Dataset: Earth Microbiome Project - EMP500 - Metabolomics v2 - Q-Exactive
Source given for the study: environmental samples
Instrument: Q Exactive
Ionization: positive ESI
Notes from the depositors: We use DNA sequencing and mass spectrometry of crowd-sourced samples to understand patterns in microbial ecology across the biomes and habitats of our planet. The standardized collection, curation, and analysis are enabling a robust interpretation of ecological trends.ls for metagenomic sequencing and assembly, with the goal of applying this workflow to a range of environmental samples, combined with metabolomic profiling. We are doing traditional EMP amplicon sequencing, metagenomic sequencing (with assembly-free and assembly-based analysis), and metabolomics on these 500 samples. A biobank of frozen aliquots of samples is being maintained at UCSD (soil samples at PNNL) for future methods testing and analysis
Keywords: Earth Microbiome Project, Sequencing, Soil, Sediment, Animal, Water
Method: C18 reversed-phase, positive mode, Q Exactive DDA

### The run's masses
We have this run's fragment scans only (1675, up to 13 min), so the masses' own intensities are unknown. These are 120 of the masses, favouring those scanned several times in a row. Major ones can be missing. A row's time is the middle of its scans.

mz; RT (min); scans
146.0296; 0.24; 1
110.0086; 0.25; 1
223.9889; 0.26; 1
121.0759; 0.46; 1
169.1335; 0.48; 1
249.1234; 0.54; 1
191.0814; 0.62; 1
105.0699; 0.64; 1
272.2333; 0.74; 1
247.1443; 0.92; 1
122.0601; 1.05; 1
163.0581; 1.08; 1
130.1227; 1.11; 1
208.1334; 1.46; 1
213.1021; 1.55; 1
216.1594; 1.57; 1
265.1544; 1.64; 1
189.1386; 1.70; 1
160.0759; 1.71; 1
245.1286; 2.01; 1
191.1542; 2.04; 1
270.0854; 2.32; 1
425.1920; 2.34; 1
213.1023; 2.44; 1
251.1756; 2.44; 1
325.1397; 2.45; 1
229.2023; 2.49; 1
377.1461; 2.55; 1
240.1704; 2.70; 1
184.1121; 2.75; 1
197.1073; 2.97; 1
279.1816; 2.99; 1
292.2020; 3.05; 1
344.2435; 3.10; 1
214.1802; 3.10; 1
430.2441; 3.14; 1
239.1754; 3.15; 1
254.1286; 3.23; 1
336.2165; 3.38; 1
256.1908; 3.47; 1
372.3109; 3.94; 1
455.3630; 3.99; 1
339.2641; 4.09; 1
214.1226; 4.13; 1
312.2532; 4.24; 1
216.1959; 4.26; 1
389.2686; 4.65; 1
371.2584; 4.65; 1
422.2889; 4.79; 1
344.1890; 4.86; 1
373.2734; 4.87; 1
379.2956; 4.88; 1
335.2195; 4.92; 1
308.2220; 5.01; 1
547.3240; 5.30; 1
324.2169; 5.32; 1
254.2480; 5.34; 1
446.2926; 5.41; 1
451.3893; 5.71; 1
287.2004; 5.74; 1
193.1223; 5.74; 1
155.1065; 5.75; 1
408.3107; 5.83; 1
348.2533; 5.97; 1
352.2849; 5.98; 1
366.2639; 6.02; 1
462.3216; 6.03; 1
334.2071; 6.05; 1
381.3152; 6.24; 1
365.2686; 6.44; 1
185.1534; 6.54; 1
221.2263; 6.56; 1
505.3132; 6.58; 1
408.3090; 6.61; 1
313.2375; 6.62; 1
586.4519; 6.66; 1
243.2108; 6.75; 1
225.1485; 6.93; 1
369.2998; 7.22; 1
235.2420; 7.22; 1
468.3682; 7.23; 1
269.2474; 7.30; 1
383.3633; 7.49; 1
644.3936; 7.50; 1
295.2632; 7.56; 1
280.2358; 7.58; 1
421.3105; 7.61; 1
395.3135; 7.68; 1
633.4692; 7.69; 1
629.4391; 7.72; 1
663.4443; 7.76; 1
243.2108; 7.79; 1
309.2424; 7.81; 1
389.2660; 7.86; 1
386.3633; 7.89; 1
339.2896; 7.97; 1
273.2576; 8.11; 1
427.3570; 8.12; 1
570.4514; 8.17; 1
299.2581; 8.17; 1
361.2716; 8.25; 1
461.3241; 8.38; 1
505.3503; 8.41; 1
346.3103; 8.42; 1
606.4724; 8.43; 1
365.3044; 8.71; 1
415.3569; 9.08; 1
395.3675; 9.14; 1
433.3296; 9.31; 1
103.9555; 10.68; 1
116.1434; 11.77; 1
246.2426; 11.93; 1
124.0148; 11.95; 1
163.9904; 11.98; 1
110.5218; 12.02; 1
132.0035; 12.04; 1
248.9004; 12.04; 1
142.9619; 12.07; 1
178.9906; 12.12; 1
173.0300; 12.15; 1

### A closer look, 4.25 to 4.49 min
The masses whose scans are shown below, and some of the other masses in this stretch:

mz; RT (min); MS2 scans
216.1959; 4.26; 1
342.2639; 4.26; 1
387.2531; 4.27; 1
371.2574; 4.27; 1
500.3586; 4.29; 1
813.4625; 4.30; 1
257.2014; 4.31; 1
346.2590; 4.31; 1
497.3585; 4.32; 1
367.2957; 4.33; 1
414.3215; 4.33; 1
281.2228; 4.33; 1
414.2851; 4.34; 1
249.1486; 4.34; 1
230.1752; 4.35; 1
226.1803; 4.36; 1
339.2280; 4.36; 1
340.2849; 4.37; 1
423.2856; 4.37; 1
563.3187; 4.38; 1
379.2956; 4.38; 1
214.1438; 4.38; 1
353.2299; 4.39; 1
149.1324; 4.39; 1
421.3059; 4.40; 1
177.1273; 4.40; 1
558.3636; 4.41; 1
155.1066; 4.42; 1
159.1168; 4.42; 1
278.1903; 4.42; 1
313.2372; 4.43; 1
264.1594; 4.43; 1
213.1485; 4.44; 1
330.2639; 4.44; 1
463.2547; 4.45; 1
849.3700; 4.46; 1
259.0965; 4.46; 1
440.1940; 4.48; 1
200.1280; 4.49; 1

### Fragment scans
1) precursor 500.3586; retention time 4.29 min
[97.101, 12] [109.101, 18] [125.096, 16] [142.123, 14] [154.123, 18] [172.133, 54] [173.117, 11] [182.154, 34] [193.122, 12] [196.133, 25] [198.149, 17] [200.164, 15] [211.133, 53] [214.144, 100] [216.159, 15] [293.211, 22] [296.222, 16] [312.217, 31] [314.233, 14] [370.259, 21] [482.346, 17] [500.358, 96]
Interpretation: Ion formula probably C27H50NO7+.
Assigned peaks:
- m/z 97.101 C7H13+
- m/z 109.101 C8H13+
- m/z 125.096 C8H13O+
- m/z 142.123 C8H16NO+
- m/z 154.123 C9H16NO+
- m/z 172.133 C9H18NO2+
- m/z 173.117 C9H17O3+
- m/z 182.154 C11H20NO+
- m/z 193.122 C12H17O2+
- m/z 196.133 C11H18NO2+
- m/z 198.149 C11H20NO2+
- m/z 200.164 C11H22NO2+
- m/z 211.133 C12H19O3+
- m/z 214.144 C11H20NO3+
- m/z 216.159 C11H22NO3+
- m/z 293.211 C18H29O3+
- m/z 296.222 C17H30NO3+
- m/z 312.217 C17H30NO4+
- m/z 314.233 C17H32NO4+
- m/z 370.259 C20H36NO5+
- m/z 500.358 C27H50NO7+ (precursor)

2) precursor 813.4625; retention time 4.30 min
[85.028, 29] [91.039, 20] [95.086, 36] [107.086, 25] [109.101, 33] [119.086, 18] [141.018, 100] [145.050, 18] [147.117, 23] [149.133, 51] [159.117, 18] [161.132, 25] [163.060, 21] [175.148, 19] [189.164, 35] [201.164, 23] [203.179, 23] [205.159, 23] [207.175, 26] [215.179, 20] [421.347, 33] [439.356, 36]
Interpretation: [M+H]+ of C42H68O15; a weak lead is Kudzusaponin SA1, CC1(C)CC2C3=CCC4C5(C)CCC(OC6OC(C(=O)O)C(O)C(O)C6OC6OC(CO)C(O)C(O)C6O)C(C)(CO)C5CCC4(C)C3(C)CCC2(C)C(O)C1O or something close to it.
Assigned peaks:
- m/z 85.028 C4H5O2+
- m/z 91.039 C3H7O3+
- m/z 95.086 C7H11+
- m/z 107.086 C8H11+
- m/z 109.101 C8H13+
- m/z 119.086 C9H11+
- m/z 141.018 C6H5O4+
- m/z 145.050 C6H9O4+
- m/z 147.117 C11H15+
- m/z 149.133 C11H17+
- m/z 159.117 C12H15+
- m/z 161.132 C12H17+
- m/z 163.060 C6H11O5+
- m/z 175.148 C13H19+
- m/z 189.164 C14H21+
- m/z 201.164 C15H21+
- m/z 203.179 C15H23+
- m/z 205.159 C14H21O+
- m/z 207.175 C14H23O+
- m/z 215.179 C16H23+
- m/z 421.347 C30H45O+
- m/z 439.356 C30H47O2+

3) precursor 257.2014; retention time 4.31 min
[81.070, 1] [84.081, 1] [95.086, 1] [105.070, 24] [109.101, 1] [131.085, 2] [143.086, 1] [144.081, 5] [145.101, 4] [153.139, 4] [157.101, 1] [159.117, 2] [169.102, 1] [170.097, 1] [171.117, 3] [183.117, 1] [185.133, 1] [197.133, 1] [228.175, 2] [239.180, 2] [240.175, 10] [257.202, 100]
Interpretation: Ion C17H25N2+, likely [M+H]+ of C17H24N2; structure open.
Assigned peaks:
- m/z 81.070 C6H9+
- m/z 95.086 C7H11+
- m/z 105.070 C8H9+
- m/z 131.085 C10H11+
- m/z 143.086 C11H11+
- m/z 144.081 C10H10N+
- m/z 145.101 C11H13+
- m/z 153.139 C9H17N2+
- m/z 157.101 C12H13+
- m/z 159.117 C12H15+ (C5H10N2 lost)
- m/z 169.102 C13H13+ (C4H12N2 lost)
- m/z 171.117 C13H15+ (C4H10N2 lost)
- m/z 183.117 C14H15+ (C3H10N2 lost)
- m/z 185.133 C14H17+ (C3H8N2 lost)
- m/z 197.133 C15H17+ (C2H8N2 lost)
- m/z 228.175 C16H22N+ (CH3N lost)
- m/z 240.175 C17H22N+ (NH3 lost)
- m/z 257.202 C17H25N2+ (precursor)

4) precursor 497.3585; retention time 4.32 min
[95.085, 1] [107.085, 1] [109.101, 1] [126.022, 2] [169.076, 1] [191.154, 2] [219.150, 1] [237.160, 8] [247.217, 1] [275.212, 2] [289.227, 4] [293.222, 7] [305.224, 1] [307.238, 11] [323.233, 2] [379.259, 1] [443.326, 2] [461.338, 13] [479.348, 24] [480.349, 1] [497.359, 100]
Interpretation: Ion formula probably C27H49N2O6+.
Assigned peaks:
- m/z 191.154 C12H19N2+
- m/z 219.150 C13H19N2O+
- m/z 237.160 C13H21N2O2+
- m/z 247.217 C16H27N2+
- m/z 275.212 C17H27N2O+
- m/z 289.227 C18H29N2O+
- m/z 293.222 C17H29N2O2+
- m/z 307.238 C18H31N2O2+
- m/z 323.233 C18H31N2O3+
- m/z 443.326 C27H43N2O3+ (3 H2O lost)
- m/z 461.338 C27H45N2O4+ (2 H2O lost)
- m/z 479.348 C27H47N2O5+ (H2O lost)
- m/z 497.359 C27H49N2O6+ (precursor)

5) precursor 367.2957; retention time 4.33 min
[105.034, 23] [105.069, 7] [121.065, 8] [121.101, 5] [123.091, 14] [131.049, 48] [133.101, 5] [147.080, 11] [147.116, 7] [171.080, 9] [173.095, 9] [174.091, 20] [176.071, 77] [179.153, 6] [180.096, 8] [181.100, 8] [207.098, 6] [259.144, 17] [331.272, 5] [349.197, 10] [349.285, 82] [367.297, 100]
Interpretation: Ion C21H39N2O3+, likely [M+H]+ of C21H38N2O3; structure open.
Assigned peaks:
- m/z 105.034 C7H5O+
- m/z 105.069 C8H9+
- m/z 121.065 C8H9O+
- m/z 123.091 C7H11N2+
- m/z 131.049 C9H7O+
- m/z 133.101 C10H13+
- m/z 147.080 C10H11O+
- m/z 147.116 C11H15+
- m/z 171.080 C12H11O+
- m/z 173.095 C12H13O+
- m/z 174.091 C11H12NO+
- m/z 176.071 C10H10NO2+
- m/z 179.153 C11H19N2+
- m/z 349.285 C21H37N2O2+ (H2O lost)
- m/z 367.297 C21H39N2O3+ (precursor)

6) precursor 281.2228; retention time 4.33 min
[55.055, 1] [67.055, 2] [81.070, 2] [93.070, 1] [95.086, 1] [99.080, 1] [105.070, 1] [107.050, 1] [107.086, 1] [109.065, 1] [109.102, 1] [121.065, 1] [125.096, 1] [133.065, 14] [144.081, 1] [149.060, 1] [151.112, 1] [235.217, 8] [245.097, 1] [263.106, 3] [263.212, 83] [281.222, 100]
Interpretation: Ion C16H29N2O2+, likely [M+H]+ of C16H28N2O2; structure open.
Assigned peaks:
- m/z 133.065 C9H9O+
- m/z 235.217 C15H27N2+ (CH2O2 lost)
- m/z 263.212 C16H27N2O+ (H2O lost)
- m/z 281.222 C16H29N2O2+ (precursor)

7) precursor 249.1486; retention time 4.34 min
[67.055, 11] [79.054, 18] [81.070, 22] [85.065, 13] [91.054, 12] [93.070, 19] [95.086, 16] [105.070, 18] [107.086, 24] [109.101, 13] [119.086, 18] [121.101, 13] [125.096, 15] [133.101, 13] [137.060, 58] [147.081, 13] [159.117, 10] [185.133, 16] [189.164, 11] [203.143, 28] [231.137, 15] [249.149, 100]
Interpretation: Ion C15H21O3+, likely [M+H]+ of C15H20O3; structure open.
Assigned peaks:
- m/z 67.055 C5H7+
- m/z 79.054 C6H7+
- m/z 81.070 C6H9+
- m/z 85.065 C5H9O+
- m/z 91.054 C7H7+
- m/z 93.070 C7H9+
- m/z 95.086 C7H11+
- m/z 105.070 C8H9+
- m/z 107.086 C8H11+
- m/z 109.101 C8H13+
- m/z 119.086 C9H11+
- m/z 125.096 C8H13O+
- m/z 133.101 C10H13+
- m/z 137.060 C8H9O2+
- m/z 147.081 C10H11O+
- m/z 159.117 C12H15+ (C3H6O3 lost)
- m/z 185.133 C14H17+ (CH2O2 + H2O lost)
- m/z 203.143 C14H19O+ (CH2O2 lost)
- m/z 231.137 C15H19O2+ (H2O lost)
- m/z 249.149 C15H21O3+ (precursor)

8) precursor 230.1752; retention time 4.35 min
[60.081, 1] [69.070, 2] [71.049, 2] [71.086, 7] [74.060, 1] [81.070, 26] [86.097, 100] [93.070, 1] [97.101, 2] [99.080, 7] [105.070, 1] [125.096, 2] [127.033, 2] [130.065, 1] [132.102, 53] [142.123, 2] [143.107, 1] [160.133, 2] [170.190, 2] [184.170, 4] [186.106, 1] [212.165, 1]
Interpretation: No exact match. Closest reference: Leu-C7:0, CCCCCCC(=O)NC(CC(C)C)C(=O)O ([M+H]+ 244.1907), shifted by -14.0157 (-CH2). Ion C12H24NO3+, neutral C12H23NO3. Likely change: one CH2 fewer (demethylated form or lower homolog). The formula is firmer than the structure.
Assigned peaks:
- m/z 69.070 C5H9+
- m/z 71.086 C5H11+
- m/z 81.070 C6H9+
- m/z 86.097 C5H12N+
- m/z 99.080 C6H11O+
- m/z 132.102 C6H14NO2+ (C6H10O lost)
- m/z 184.170 C11H22NO+ (CH2O2 lost)
- m/z 212.165 C12H22NO2+ (H2O lost)

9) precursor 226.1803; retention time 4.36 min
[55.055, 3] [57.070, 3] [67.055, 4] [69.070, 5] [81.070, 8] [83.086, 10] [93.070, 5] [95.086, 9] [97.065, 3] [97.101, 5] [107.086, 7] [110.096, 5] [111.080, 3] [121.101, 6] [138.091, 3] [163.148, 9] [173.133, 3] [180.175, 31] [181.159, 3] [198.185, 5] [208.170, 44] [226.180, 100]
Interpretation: Composition C13H24NO2+; not identified further.
Assigned peaks:
- m/z 55.055 C4H7+
- m/z 57.070 C4H9+
- m/z 67.055 C5H7+
- m/z 69.070 C5H9+
- m/z 81.070 C6H9+
- m/z 83.086 C6H11+
- m/z 93.070 C7H9+
- m/z 95.086 C7H11+
- m/z 97.065 C6H9O+
- m/z 97.101 C7H13+
- m/z 107.086 C8H11+
- m/z 110.096 C7H12N+
- m/z 111.080 C7H11O+
- m/z 138.091 C8H12NO+ (C5H12O lost)
- m/z 163.148 C12H19+ (CH5NO2 lost)
- m/z 173.133 C13H17+ (2 H2O + NH3 lost)
- m/z 180.175 C12H22N+ (CH2O2 lost)
- m/z 181.159 C12H21O+ (CH3NO lost)
- m/z 198.185 C12H24NO+ (CO lost)
- m/z 208.170 C13H22NO+ (H2O lost)
- m/z 226.180 C13H24NO2+ (precursor)

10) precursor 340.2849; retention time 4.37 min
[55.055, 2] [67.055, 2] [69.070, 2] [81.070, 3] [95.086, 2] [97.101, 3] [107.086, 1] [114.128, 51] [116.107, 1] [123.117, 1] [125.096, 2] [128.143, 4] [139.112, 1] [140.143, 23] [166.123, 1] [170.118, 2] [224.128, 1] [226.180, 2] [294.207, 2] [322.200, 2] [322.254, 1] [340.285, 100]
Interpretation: Ion formula probably C20H38NO3+.
Assigned peaks:
- m/z 55.055 C4H7+
- m/z 81.070 C6H9+
- m/z 97.101 C7H13+
- m/z 114.128 C7H16N+
- m/z 128.143 C8H18N+
- m/z 140.143 C9H18N+
- m/z 170.118 C9H16NO2+
- m/z 340.285 C20H38NO3+ (precursor)

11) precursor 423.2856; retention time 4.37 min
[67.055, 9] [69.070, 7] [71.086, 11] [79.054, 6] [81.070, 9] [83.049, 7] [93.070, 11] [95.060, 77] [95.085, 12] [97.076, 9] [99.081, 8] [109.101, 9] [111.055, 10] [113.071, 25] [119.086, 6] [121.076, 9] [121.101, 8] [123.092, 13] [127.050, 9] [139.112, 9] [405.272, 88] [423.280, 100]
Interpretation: Fragments with one fitting formula: 139.112 C9H15O+, 127.050 C5H7N2O2+, 123.092 C7H11N2+, 121.076 C7H9N2+, 119.086 C9H11+, 113.071 C5H9N2O+, 111.055 C5H7N2O+, 109.101 C8H13+, 99.081 C6H11O+, 97.076 C5H9N2+, 95.085 C7H11+, 95.060 C5H7N2+, 93.070 C7H9+, 83.049 C5H7O+, 81.070 C6H9+, 79.054 C6H7+, 71.086 C5H11+, 69.070 C5H9+, 67.055 C5H7+.

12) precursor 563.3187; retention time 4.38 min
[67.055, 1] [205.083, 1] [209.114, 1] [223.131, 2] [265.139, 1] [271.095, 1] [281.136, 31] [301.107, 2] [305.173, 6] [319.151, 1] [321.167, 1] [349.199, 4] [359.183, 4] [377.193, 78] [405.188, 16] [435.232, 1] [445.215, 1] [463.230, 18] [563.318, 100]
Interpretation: Ion formula probably C29H48NaO9+. This ion alone may not settle the call.
Assigned peaks:
- m/z 281.136 C13H22NaO5+
- m/z 305.173 C16H26NaO4+
- m/z 349.199 C18H30NaO5+
- m/z 359.183 C19H28NaO5+
- m/z 377.193 C19H30NaO6+
- m/z 405.188 C20H30NaO7+
- m/z 463.230 C23H36NaO8+
- m/z 563.318 C29H48NaO9+ (precursor)

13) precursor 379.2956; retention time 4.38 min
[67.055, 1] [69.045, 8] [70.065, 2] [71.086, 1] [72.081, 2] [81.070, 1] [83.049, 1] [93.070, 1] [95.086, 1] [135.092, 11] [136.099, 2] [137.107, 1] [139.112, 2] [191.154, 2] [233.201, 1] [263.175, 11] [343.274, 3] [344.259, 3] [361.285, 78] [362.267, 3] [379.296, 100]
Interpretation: Composition C22H39N2O3+; not identified further.
Assigned peaks:
- m/z 69.045 C3H5N2+
- m/z 135.092 C8H11N2+
- m/z 263.175 C15H23N2O2+
- m/z 344.259 C22H34NO2+ (H2O + NH3 lost)
- m/z 361.285 C22H37N2O2+ (H2O lost)
- m/z 379.296 C22H39N2O3+ (precursor)

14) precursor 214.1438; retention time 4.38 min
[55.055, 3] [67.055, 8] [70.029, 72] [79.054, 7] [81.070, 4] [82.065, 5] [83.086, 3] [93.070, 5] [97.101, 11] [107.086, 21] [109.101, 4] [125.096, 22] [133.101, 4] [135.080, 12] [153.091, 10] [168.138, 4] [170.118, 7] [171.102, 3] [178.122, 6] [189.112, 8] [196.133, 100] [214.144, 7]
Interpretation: Composition C11H20NO3+; not identified further.
Assigned peaks:
- m/z 67.055 C5H7+
- m/z 70.029 C3H4NO+
- m/z 79.054 C6H7+
- m/z 82.065 C5H8N+
- m/z 93.070 C7H9+
- m/z 97.101 C7H13+
- m/z 107.086 C8H11+
- m/z 109.101 C8H13+
- m/z 125.096 C8H13O+ (C3H7NO2 lost)
- m/z 133.101 C10H13+
- m/z 135.080 C9H11O+
- m/z 153.091 C9H13O2+ (C2H7NO lost)
- m/z 168.138 C10H18NO+ (CH2O2 lost)
- m/z 170.118 C9H16NO2+ (C2H4O lost)
- m/z 178.122 C11H16NO+ (2 H2O lost)
- m/z 196.133 C11H18NO2+ (H2O lost)
- m/z 214.144 C11H20NO3+ (precursor)

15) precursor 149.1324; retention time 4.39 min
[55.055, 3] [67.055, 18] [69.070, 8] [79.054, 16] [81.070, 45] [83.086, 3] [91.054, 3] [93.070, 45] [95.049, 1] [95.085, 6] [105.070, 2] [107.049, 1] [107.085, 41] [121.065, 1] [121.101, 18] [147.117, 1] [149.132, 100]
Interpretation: Composition C11H17+; not identified further.
Assigned peaks:
- m/z 55.055 C4H7+ (C7H10 lost)
- m/z 67.055 C5H7+ (C6H10 lost)
- m/z 69.070 C5H9+ (C6H8 lost)
- m/z 79.054 C6H7+ (C5H10 lost)
- m/z 81.070 C6H9+ (C5H8 lost)
- m/z 83.086 C6H11+ (C5H6 lost)
- m/z 91.054 C7H7+ (C4H10 lost)
- m/z 93.070 C7H9+ (C4H8 lost)
- m/z 95.085 C7H11+ (C4H6 lost)
- m/z 107.085 C8H11+ (C3H6 lost)
- m/z 149.132 C11H17+ (precursor)

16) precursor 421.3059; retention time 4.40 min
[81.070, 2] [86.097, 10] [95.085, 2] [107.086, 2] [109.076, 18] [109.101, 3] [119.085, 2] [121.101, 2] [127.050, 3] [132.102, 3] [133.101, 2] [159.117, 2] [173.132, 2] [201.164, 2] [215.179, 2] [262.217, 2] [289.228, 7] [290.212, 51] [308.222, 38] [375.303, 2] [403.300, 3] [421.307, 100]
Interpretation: Ion C24H41N2O4+, likely [M+H]+ of C24H40N2O4; structure open. Likely class: Carboxylic acids and derivatives.
Assigned peaks:
- m/z 86.097 C5H12N+
- m/z 95.085 C7H11+
- m/z 107.086 C8H11+
- m/z 109.076 C6H9N2+
- m/z 109.101 C8H13+
- m/z 127.050 C5H7N2O2+
- m/z 132.102 C6H14NO2+
- m/z 159.117 C12H15+
- m/z 201.164 C15H21+
- m/z 262.217 C17H28NO+
- m/z 289.228 C18H29N2O+
- m/z 290.212 C18H28NO2+
- m/z 308.222 C18H30NO3+
- m/z 421.307 C24H41N2O4+ (precursor)

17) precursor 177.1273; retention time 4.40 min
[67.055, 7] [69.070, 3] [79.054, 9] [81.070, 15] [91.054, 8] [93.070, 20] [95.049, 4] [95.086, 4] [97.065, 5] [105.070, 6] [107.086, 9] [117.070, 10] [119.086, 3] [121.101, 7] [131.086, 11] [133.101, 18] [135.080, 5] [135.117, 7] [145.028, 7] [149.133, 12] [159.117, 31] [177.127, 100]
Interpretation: Composition C12H17O+; not identified further.
Assigned peaks:
- m/z 67.055 C5H7+
- m/z 69.070 C5H9+
- m/z 79.054 C6H7+ (C6H10O lost)
- m/z 81.070 C6H9+ (C6H8O lost)
- m/z 91.054 C7H7+ (C5H10O lost)
- m/z 93.070 C7H9+ (C5H8O lost)
- m/z 95.049 C6H7O+ (C6H10 lost)
- m/z 95.086 C7H11+ (C5H6O lost)
- m/z 97.065 C6H9O+ (C6H8 lost)
- m/z 105.070 C8H9+ (C4H8O lost)
- m/z 107.086 C8H11+ (C4H6O lost)
- m/z 117.070 C9H9+ (C3H8O lost)
- m/z 119.086 C9H11+ (C3H6O lost)
- m/z 131.086 C10H11+ (C2H6O lost)
- m/z 133.101 C10H13+ (C2H4O lost)
- m/z 135.080 C9H11O+ (C3H6 lost)
- m/z 135.117 C10H15+ (C2H2O lost)
- m/z 149.133 C11H17+ (CO lost)
- m/z 159.117 C12H15+ (H2O lost)
- m/z 177.127 C12H17O+ (precursor)

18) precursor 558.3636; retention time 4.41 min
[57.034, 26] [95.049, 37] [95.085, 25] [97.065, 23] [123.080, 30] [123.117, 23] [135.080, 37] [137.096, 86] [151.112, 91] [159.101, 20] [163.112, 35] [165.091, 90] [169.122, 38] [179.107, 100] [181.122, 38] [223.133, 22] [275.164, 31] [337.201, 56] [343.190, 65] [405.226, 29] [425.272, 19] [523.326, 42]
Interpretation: Ion formula probably C29H52NO9+.
Assigned peaks:
- m/z 57.034 C3H5O+
- m/z 95.049 C6H7O+
- m/z 95.085 C7H11+
- m/z 97.065 C6H9O+
- m/z 123.080 C8H11O+
- m/z 123.117 C9H15+
- m/z 135.080 C9H11O+
- m/z 137.096 C9H13O+
- m/z 151.112 C10H15O+
- m/z 159.101 C8H15O3+
- m/z 163.112 C11H15O+
- m/z 165.091 C10H13O2+
- m/z 169.122 C10H17O2+
- m/z 179.107 C11H15O2+
- m/z 181.122 C11H17O2+
- m/z 223.133 C13H19O3+
- m/z 275.164 C17H23O3+
- m/z 337.201 C19H29O5+
- m/z 523.326 C29H47O8+ (H2O + NH3 lost)

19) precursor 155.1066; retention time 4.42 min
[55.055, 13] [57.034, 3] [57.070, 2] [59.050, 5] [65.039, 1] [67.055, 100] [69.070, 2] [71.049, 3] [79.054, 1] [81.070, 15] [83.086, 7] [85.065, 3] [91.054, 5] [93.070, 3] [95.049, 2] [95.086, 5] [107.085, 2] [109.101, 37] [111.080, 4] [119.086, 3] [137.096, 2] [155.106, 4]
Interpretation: Composition C9H15O2+; not identified further.
Assigned peaks:
- m/z 55.055 C4H7+
- m/z 59.050 C3H7O+ (C6H8O lost)
- m/z 67.055 C5H7+ (C4H8O2 lost)
- m/z 81.070 C6H9+ (C3H6O2 lost)
- m/z 83.086 C6H11+ (C3H4O2 lost)
- m/z 91.054 C7H7+
- m/z 95.086 C7H11+ (C2H4O2 lost)
- m/z 109.101 C8H13+ (CH2O2 lost)
- m/z 155.106 C9H15O2+ (precursor)

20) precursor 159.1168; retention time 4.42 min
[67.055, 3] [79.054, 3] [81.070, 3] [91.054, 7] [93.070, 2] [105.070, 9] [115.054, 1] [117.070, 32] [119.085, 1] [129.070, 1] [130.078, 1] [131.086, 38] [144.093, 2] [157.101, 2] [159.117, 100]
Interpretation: Composition C12H15+; not identified further.
Assigned peaks:
- m/z 67.055 C5H7+ (C7H8 lost)
- m/z 79.054 C6H7+ (C6H8 lost)
- m/z 81.070 C6H9+ (C6H6 lost)
- m/z 91.054 C7H7+ (C5H8 lost)
- m/z 93.070 C7H9+ (C5H6 lost)
- m/z 105.070 C8H9+ (C4H6 lost)
- m/z 117.070 C9H9+ (C3H6 lost)
- m/z 131.086 C10H11+ (C2H4 lost)
- m/z 159.117 C12H15+ (precursor)

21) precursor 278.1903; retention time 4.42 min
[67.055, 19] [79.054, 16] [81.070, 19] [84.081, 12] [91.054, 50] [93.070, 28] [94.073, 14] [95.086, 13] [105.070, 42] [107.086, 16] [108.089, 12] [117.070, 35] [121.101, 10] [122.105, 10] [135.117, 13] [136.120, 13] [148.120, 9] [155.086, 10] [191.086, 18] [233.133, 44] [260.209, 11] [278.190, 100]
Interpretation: Composition C20H24N+; not identified further.
Assigned peaks:
- m/z 67.055 C5H7+
- m/z 79.054 C6H7+
- m/z 81.070 C6H9+
- m/z 84.081 C5H10N+
- m/z 91.054 C7H7+
- m/z 93.070 C7H9+
- m/z 95.086 C7H11+
- m/z 105.070 C8H9+
- m/z 107.086 C8H11+
- m/z 117.070 C9H9+
- m/z 135.117 C10H15+
- m/z 155.086 C12H11+
- m/z 191.086 C15H11+ (C5H13N lost)
- m/z 233.133 C18H17+ (C2H7N lost)
- m/z 278.190 C20H24N+ (precursor)

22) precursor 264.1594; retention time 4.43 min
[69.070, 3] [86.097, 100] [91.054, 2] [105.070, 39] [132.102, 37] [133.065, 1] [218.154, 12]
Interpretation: Ion C15H22NO3+, likely [M+H]+ of C15H21NO3; structure open. Likely class: Carboxylic acids and derivatives.
Assigned peaks:
- m/z 86.097 C5H12N+
- m/z 105.070 C8H9+
- m/z 132.102 C6H14NO2+
- m/z 218.154 C14H20NO+ (CH2O2 lost)

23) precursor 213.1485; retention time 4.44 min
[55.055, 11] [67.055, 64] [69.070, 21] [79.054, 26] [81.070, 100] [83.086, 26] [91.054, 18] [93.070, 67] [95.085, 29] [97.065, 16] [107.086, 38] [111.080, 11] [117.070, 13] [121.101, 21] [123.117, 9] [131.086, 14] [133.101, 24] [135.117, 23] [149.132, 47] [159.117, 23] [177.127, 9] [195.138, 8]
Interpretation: Composition C12H21O3+; not identified further.
Assigned peaks:
- m/z 55.055 C4H7+
- m/z 67.055 C5H7+
- m/z 69.070 C5H9+
- m/z 79.054 C6H7+
- m/z 81.070 C6H9+
- m/z 83.086 C6H11+
- m/z 91.054 C7H7+
- m/z 93.070 C7H9+
- m/z 95.085 C7H11+
- m/z 97.065 C6H9O+
- m/z 107.086 C8H11+
- m/z 111.080 C7H11O+
- m/z 117.070 C9H9+
- m/z 123.117 C9H15+ (C3H6O3 lost)
- m/z 131.086 C10H11+
- m/z 133.101 C10H13+
- m/z 135.117 C10H15+ (C2H6O3 lost)
- m/z 149.132 C11H17+ (CH2O2 + H2O lost)
- m/z 159.117 C12H15+ (3 H2O lost)
- m/z 177.127 C12H17O+ (2 H2O lost)
- m/z 195.138 C12H19O2+ (H2O lost)

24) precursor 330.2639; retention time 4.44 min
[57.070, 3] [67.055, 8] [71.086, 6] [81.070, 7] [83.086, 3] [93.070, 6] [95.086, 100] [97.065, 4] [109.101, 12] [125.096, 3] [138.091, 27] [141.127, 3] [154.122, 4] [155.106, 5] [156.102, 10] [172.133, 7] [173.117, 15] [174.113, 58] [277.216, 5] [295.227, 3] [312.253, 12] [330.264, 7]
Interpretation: Composition C18H36NO4+; not identified further.
Assigned peaks:
- m/z 67.055 C5H7+
- m/z 71.086 C5H11+
- m/z 81.070 C6H9+
- m/z 93.070 C7H9+
- m/z 95.086 C7H11+
- m/z 109.101 C8H13+
- m/z 138.091 C8H12NO+
- m/z 154.122 C9H16NO+
- m/z 155.106 C9H15O2+
- m/z 156.102 C8H14NO2+
- m/z 172.133 C9H18NO2+
- m/z 173.117 C9H17O3+
- m/z 174.113 C8H16NO3+
- m/z 277.216 C18H29O2+ (2 H2O + NH3 lost)
- m/z 312.253 C18H34NO3+ (H2O lost)
- m/z 330.264 C18H36NO4+ (precursor)

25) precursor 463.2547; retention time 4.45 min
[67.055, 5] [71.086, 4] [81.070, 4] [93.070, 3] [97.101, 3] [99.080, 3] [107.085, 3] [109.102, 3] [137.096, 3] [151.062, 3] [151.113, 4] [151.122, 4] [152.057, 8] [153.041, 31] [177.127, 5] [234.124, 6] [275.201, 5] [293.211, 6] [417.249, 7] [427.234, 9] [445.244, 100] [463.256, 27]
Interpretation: Composition C23H35N4O6+; not identified further.
Assigned peaks:
- m/z 67.055 C5H7+
- m/z 71.086 C5H11+
- m/z 81.070 C6H9+
- m/z 153.041 C5H5N4O2+
- m/z 177.127 C12H17O+
- m/z 234.124 C12H16N3O2+
- m/z 275.201 C18H27O2+
- m/z 293.211 C18H29O3+
- m/z 417.249 C22H33N4O4+ (CH2O2 lost)
- m/z 427.234 C23H31N4O4+ (2 H2O lost)
- m/z 445.244 C23H33N4O5+ (H2O lost)
- m/z 463.256 C23H35N4O6+ (precursor)

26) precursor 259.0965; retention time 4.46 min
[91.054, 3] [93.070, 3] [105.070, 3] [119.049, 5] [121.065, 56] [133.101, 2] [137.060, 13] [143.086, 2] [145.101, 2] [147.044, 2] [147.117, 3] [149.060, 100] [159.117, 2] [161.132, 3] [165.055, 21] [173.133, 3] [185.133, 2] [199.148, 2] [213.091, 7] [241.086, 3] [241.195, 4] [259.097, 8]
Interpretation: Composition C15H15O4+; not identified further. Likely class: Stilbenes.
Assigned peaks:
- m/z 119.049 C8H7O+
- m/z 121.065 C8H9O+
- m/z 137.060 C8H9O2+
- m/z 149.060 C9H9O2+
- m/z 165.055 C9H9O3+ (C6H6O lost)
- m/z 213.091 C14H13O2+ (CH2O2 lost)
- m/z 259.097 C15H15O4+ (precursor)

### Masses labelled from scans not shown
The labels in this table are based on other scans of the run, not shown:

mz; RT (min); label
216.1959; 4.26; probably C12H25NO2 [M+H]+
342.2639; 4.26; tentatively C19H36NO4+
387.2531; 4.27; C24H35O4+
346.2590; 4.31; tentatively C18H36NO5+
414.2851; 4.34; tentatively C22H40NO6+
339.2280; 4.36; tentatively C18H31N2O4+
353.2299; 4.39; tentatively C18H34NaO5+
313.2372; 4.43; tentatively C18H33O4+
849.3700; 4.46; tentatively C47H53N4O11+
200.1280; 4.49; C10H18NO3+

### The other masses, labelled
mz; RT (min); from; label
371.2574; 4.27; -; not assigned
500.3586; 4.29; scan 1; tentatively C27H50NO7+
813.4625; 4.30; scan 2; tentatively Kudzusaponin SA1 or an isomer, C42H68O15 [M+H]+
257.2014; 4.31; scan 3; probably C17H24N2 [M+H]+
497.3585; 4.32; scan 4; tentatively C27H49N2O6+
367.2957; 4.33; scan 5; probably C21H38N2O3 [M+H]+
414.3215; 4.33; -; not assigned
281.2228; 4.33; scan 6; probably C16H28N2O2 [M+H]+
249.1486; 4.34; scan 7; probably C15H20O3 [M+H]+
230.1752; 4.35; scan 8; probably C12H23NO3 [M+H]+
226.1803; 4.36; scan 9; C13H24NO2+
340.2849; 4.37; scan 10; tentatively C20H38NO3+
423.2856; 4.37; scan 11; not assigned
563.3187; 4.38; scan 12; tentatively C29H48NaO9+
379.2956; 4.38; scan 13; C22H39N2O3+
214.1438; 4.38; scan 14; C11H20NO3+
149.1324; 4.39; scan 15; C11H17+
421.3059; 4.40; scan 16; probably C24H40N2O4 [M+H]+
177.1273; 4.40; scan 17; C12H17O+
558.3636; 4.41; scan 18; tentatively C29H52NO9+
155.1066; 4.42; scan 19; C9H15O2+
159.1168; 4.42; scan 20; C12H15+
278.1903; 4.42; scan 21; C20H24N+
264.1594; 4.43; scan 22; probably C15H21NO3 [M+H]+
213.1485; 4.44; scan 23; C12H21O3+
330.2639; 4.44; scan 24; C18H36NO4+
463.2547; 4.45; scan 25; C23H35N4O6+
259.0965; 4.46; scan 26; C15H15O4+
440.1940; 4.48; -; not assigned